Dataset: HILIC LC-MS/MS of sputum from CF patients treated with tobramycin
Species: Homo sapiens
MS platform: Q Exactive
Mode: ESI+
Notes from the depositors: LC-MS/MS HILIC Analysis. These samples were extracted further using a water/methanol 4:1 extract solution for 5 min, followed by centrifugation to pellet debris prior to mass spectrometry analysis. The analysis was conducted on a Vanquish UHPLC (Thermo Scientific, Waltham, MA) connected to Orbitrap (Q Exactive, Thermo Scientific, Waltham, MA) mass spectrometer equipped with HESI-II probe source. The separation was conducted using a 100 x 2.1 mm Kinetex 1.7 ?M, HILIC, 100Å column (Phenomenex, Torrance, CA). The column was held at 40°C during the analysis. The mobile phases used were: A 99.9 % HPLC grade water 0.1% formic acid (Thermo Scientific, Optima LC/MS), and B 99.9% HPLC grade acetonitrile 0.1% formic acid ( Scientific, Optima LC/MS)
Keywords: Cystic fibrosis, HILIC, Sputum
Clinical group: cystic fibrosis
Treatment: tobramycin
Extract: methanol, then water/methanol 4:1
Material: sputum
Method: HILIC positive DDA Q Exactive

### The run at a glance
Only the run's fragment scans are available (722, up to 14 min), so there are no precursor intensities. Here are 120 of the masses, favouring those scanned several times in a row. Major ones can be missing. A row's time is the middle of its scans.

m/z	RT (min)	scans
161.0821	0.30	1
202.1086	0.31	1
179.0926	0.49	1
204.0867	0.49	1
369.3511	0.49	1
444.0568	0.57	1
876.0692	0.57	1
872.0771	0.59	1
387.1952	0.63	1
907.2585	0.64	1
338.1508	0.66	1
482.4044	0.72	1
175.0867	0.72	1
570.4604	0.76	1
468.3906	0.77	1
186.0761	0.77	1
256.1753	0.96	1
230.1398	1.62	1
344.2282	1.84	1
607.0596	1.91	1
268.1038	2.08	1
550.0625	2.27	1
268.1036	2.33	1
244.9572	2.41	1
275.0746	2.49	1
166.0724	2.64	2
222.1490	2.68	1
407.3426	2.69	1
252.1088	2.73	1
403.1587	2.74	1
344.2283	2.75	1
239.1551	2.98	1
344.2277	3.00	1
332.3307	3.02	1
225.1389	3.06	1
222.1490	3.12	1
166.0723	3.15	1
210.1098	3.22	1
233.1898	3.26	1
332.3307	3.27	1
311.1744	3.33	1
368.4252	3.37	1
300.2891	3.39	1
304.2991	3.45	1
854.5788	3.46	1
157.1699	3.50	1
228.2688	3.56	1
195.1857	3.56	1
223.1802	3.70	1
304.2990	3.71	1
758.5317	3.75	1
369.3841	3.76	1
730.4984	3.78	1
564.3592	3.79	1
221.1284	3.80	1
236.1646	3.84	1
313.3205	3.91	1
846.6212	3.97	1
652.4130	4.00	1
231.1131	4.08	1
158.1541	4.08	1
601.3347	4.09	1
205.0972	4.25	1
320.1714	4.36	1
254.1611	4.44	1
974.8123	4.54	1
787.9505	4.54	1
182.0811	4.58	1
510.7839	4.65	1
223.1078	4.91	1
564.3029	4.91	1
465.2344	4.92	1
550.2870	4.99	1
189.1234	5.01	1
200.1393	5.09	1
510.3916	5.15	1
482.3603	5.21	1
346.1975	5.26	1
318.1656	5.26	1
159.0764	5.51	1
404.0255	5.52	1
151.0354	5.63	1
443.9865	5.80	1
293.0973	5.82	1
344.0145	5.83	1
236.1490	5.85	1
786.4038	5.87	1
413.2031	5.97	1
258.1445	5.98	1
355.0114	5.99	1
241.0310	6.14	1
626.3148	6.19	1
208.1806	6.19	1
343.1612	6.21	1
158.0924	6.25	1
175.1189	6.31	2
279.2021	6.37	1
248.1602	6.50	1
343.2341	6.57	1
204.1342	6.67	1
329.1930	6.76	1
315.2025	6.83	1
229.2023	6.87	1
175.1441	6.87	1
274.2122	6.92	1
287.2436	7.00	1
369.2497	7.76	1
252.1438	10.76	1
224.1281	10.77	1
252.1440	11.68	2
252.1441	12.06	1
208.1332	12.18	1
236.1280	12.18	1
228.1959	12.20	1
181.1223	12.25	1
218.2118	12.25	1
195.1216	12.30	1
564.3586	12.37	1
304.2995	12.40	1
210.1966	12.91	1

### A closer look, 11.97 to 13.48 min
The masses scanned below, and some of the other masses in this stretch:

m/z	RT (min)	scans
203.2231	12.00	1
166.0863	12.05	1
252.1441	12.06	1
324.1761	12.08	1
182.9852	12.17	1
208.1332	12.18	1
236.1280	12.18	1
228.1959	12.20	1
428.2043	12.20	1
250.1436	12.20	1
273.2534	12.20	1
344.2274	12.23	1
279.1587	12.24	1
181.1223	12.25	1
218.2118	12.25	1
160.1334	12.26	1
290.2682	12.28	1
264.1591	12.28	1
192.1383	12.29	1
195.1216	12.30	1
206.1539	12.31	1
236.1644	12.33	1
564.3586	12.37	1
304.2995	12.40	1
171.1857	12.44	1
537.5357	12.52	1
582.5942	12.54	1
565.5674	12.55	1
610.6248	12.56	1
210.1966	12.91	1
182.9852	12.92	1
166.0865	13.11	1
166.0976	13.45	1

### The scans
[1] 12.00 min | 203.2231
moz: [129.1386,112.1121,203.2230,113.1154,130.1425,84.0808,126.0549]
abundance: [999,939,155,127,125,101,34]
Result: [M+H]+ of C10H26N4, probably Spermine, NCCCNCCCCNCCCN.

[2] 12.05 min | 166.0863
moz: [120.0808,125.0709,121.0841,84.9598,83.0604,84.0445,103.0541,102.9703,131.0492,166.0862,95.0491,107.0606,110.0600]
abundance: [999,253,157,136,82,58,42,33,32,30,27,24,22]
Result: [M+H]+ of C9H11NO2; a weak lead is Phenylalanine, NC(Cc1ccccc1)C(=O)O or something close to it. Class: Carboxylic acids and derivatives.
Annotated peaks:
166.0862 precursor
120.0808 C8H10N+ (loss of CH2O2)
103.0541 C8H7+ (loss of CH5NO2)
84.0445 C4H6NO+ (loss of C5H6O)
Structure candidates for C9H11NO2 [M+H]+, most likely first:
Phenylalanine, NC(Cc1ccccc1)C(=O)O (45%)
not listed (55%)

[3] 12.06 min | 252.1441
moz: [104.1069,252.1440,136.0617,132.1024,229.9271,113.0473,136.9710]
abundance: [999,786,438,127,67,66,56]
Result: Ion C10H22NO6+, likely [M]+ of C10H22NO6; structure open.
Annotated peaks:
252.1440 precursor
132.1024 C6H14NO2+ (loss of C4H8O4)
104.1069 C5H14NO+ (loss of C5H8O5)
Structure candidates for C10H22NO6 [M]+, most likely first:
C[N+](C)(C)CCOC(=O)C(O)C(O)C(O)CO (in silico) (20%)
not listed (80%)

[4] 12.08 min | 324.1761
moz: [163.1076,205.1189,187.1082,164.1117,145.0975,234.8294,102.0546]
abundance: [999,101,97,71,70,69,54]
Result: Best ion formula, uncertain: C12H26N3O7+. Class: Organooxygen compounds.
Annotated peaks:
205.1189 C8H17N2O4+ (loss of C4H9NO3)
187.1082 C8H15N2O3+ (loss of C4H11NO4)
163.1076 C6H15N2O3+ (loss of C6H11NO4)
145.0975 C6H13N2O2+ (loss of C6H13NO5)
102.0546 C4H8NO2+
Structure candidates for C12H25N3O7 [M+H]+, most likely first:
Paromamine, NC1CC(N)C(OC2OC(CO)C(O)C(O)C2N)C(O)C1O (21%)
4-O-(6-Amino-6-deoxy-glucopyranosyl)-2-deoxy-streptamine, NCC1OC(OC2C(N)CC(N)C(O)C2O)C(O)C(O)C1O (19%)
Tobramycin, fragment AB or degraded, NC1CC(N)C(OC2OC(CO)C(O)C(N)C2O)C(O)C1O (8%)
not listed (52%)

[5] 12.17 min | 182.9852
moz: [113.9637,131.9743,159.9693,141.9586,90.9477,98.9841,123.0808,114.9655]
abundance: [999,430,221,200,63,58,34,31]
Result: Reads as inorganic or metal-containing ion.

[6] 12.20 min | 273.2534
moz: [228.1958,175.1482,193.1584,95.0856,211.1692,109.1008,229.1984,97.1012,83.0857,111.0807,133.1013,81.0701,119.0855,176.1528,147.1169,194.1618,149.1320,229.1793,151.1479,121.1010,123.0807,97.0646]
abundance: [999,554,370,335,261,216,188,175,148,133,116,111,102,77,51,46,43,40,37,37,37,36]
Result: Losses from the precursor: C2H7N to 228.1958. Low-mass fragments fit 109.1008 C8H13+, 97.1012 C7H13+, 95.0856 C7H11+, 83.0857 C6H11+. Ranked ion formulas (unconfirmed): C15H33N2O2+ 0.11.

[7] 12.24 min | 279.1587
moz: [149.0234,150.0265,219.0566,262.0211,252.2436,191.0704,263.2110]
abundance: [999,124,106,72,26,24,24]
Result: Ion C16H23O4+, likely [M+H]+ of C16H22O4; structure open. Class: Benzene and substituted derivatives.
Annotated peaks:
149.0234 C8H5O3+ (loss of C8H18O)

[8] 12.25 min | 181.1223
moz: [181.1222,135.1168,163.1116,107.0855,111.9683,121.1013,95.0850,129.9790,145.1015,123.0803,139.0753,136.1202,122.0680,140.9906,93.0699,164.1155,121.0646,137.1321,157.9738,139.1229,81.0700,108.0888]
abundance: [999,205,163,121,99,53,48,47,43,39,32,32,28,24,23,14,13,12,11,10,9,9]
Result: [M+H]+ of C11H16O2, probably Dihydroactinidiolide, CC1(C)CCCC2(C)OC(=O)C=C12. Class: Benzofurans.
Annotated peaks:
181.1222 precursor
163.1116 C11H15O+ (loss of H2O)
145.1015 C11H13+ (loss of 2 H2O)
139.0753 C8H11O2+ (loss of C3H6)
137.1321 C10H17+ (loss of CO2)
135.1168 C10H15+ (loss of CH2O2)
123.0803 C8H11O+ (loss of C3H6O)
121.1013 C9H13+ (loss of C2H4O2)
121.0646 C8H9O+ (loss of C3H8O)
107.0855 C8H11+ (loss of C3H6O2)
95.0850 C7H11+ (loss of C4H6O2)
93.0699 C7H9+ (loss of C4H8O2)
81.0700 C6H9+ (loss of C5H8O2)
Structure candidates for C11H16O2 [M+H]+, most likely first:
Dihydroactinidiolide, CC1(C)CCCC2(C)OC(=O)C=C12 (81%)
not listed (19%)

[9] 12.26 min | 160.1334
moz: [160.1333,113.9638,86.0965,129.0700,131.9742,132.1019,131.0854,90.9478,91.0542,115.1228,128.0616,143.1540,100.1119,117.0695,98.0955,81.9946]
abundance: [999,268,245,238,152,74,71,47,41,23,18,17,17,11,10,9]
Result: Ion formula C8H18NO2+; adduct and structure open. Possibly formed in the source.

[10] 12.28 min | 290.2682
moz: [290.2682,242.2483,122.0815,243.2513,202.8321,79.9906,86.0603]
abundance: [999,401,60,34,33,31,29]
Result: Ion C16H36NO3+, likely [M+H]+ of C16H35NO3; structure open. Class: Organonitrogen compounds.
Annotated peaks:
290.2682 precursor
242.2483 C15H32NO+ (loss of CH4O2)
122.0815 C4H12NO3+ (loss of C12H24)
86.0603 C4H8NO+
Structure candidates for C16H35NO3 [M+H]+, most likely first:
N,N-bis(2-hydroxyethyl)dodecan-1-amine oxide, CCCCCCCCCCCC[N+]([O-])(CCO)CCO (46%)
not listed (54%)

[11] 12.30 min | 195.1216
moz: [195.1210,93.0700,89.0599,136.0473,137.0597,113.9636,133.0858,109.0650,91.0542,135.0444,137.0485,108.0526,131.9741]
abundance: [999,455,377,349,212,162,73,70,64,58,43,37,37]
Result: Losses from the precursor: C3H9N to 136.0473. Low-mass fragments fit 133.0858 C6H13O3+, 93.0700 C7H9+, 91.0542 C7H7+, 89.0599 C4H9O2+.

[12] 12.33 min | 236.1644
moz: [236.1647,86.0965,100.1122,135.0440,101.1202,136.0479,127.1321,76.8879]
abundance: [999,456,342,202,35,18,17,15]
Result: Tentatively (4-carboxyphenyl)methyl-triethylazanium, CC[N+](CC)(CC)Cc1ccc(C(=O)O)cc1 (C14H22NO2, [M]+).
Annotated peaks:
236.1647 precursor
135.0440 C8H7O2+ (loss of C6H15N)
100.1122 C6H14N+ (loss of C8H8O2)
86.0965 C5H12N+ (loss of C9H10O2)
Structure candidates for C14H22NO2 [M]+, most likely first:
(4-carboxyphenyl)methyl-triethylazanium, CC[N+](CC)(CC)Cc1ccc(C(=O)O)cc1 (51%)
not listed (49%)

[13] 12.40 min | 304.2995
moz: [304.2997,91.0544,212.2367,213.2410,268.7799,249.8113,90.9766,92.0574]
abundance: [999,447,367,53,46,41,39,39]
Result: [M]+ of C21H38N; a weak lead is Benzododecinium, CCCCCCCCCCCC[N+](C)(C)Cc1ccccc1 or something close to it. Class: Benzene and substituted derivatives.
Annotated peaks:
304.2997 precursor
212.2367 C14H30N+ (loss of C7H8)
91.0544 C7H7+

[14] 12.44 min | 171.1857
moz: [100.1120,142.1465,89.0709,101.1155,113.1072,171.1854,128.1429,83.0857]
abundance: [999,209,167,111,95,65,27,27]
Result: Ion C10H23N2+, likely [M+H]+ of C10H22N2; structure open.
Annotated peaks:
171.1854 precursor
113.1072 C6H13N2+ (loss of C4H10)
100.1120 C6H14N+ (loss of C4H9N)

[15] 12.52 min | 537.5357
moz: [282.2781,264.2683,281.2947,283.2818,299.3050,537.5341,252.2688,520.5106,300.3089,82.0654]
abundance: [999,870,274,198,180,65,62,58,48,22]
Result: Best ion formula, uncertain: C34H69N2O2+.
Annotated peaks:
537.5341 precursor
299.3050 C18H39N2O+
281.2947 C18H37N2+
264.2683 C18H34N+
252.2688 C17H34N+
Structure candidates for C34H68N2O2 [M+H]+, most likely first:
N-[2-(hexadecanoylamino)ethyl]hexadecanamide, CCCCCCCCCCCCCCCC(=O)NCCNC(=O)CCCCCCCCCCCCCCC (17%)
N-(2-aminoethyl)-N-hexadecanoylhexadecanamide, CCCCCCCCCCCCCCCC(=O)N(CCN)C(=O)CCCCCCCCCCCCCCC (4%)
not listed (79%)

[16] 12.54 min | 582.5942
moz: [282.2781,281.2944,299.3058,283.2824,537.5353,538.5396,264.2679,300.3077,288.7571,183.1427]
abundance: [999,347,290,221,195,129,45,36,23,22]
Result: Best ion formula, uncertain: C36H76N3O2+.

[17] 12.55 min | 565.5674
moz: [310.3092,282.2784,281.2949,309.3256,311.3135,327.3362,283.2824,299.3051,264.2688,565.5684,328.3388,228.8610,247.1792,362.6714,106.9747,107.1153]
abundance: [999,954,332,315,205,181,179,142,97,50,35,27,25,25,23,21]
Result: Ion formula C36H73N2O2+; adduct and structure open. Class: Fatty Acyls.
Annotated peaks:
565.5684 precursor
327.3362 C20H43N2O+
309.3256 C20H41N2+
299.3051 C18H39N2O+
282.2784 C18H36NO+
281.2949 C18H37N2+
264.2688 C18H34N+

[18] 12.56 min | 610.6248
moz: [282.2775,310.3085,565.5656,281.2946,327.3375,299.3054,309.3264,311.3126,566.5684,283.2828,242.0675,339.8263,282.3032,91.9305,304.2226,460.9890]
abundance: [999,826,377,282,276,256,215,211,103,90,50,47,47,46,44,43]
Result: Best ion formula, uncertain: C38H80N3O2+. Another ion of the same compound would help confirm this.

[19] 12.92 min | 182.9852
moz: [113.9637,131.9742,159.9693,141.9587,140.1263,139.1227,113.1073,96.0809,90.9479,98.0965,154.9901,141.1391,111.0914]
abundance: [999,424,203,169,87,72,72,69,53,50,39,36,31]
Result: Reads as inorganic or metal-containing ion.

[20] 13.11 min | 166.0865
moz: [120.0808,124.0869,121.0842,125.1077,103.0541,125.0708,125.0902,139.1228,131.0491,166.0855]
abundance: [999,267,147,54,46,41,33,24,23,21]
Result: [M+H]+ of C9H11NO2; a weak lead is Phenylalanine, NC(Cc1ccccc1)C(=O)O or something close to it. Class: Carboxylic acids and derivatives.
Annotated peaks:
166.0855 precursor
120.0808 C8H10N+ (loss of CH2O2)
103.0541 C8H7+ (loss of CH5NO2)
Structure candidates for C9H11NO2 [M+H]+, most likely first:
Phenylalanine, NC(Cc1ccccc1)C(=O)O (46%)
not listed (54%)

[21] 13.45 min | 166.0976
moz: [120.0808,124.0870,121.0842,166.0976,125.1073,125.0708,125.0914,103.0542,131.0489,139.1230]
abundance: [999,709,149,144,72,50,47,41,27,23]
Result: Ion C8H12N3O+, likely [M+H]+ of C8H11N3O; structure open.

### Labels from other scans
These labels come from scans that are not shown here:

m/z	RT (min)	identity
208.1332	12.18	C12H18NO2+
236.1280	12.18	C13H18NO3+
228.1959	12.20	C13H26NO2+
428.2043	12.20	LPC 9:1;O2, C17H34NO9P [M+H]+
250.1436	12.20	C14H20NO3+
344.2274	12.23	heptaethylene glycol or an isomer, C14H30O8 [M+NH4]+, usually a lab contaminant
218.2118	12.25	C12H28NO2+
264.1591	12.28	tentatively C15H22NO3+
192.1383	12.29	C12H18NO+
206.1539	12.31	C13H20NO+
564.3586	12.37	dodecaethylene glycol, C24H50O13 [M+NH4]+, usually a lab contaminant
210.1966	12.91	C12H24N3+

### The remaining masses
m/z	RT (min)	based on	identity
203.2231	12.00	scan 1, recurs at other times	likely Spermine, C10H26N4 [M+H]+ (perhaps background, or a peak's tail)
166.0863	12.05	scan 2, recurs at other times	tentatively Phenylalanine or an isomer, C9H11NO2 [M+H]+ (perhaps background, or a peak's tail)
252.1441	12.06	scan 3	probably C10H22NO6 [M]+
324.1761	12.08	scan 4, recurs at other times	tentatively C12H26N3O7+ (perhaps background, or a peak's tail)
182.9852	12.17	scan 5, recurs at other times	probably an inorganic or metal-containing ion (perhaps background, or a peak's tail)
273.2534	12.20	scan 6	unlabelled
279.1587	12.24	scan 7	probably C16H22O4 [M+H]+
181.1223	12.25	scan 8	likely Dihydroactinidiolide, C11H16O2 [M+H]+
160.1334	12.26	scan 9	probably C8H18NO2+
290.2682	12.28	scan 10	probably C16H35NO3 [M+H]+
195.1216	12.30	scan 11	unlabelled
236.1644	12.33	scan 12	tentatively (4-carboxyphenyl)methyl-triethylazanium, C14H22NO2 [M]+, usually a lab contaminant
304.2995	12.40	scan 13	tentatively Benzododecinium or an isomer, C21H38N [M]+, usually a lab contaminant
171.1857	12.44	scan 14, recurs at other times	probably C10H22N2 [M+H]+ (perhaps background, or a peak's tail)
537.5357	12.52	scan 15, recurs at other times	tentatively C34H69N2O2+ (perhaps background, or a peak's tail)
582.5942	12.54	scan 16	tentatively C36H76N3O2+
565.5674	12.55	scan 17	C36H73N2O2+
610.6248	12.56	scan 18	tentatively C38H80N3O2+
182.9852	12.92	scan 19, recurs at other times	probably an inorganic or metal-containing ion (perhaps background, or a peak's tail)
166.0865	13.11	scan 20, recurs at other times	tentatively Phenylalanine or an isomer, C9H11NO2 [M+H]+ (perhaps background, or a peak's tail)
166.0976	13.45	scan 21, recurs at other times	probably C8H11N3O [M+H]+ (perhaps background, or a peak's tail)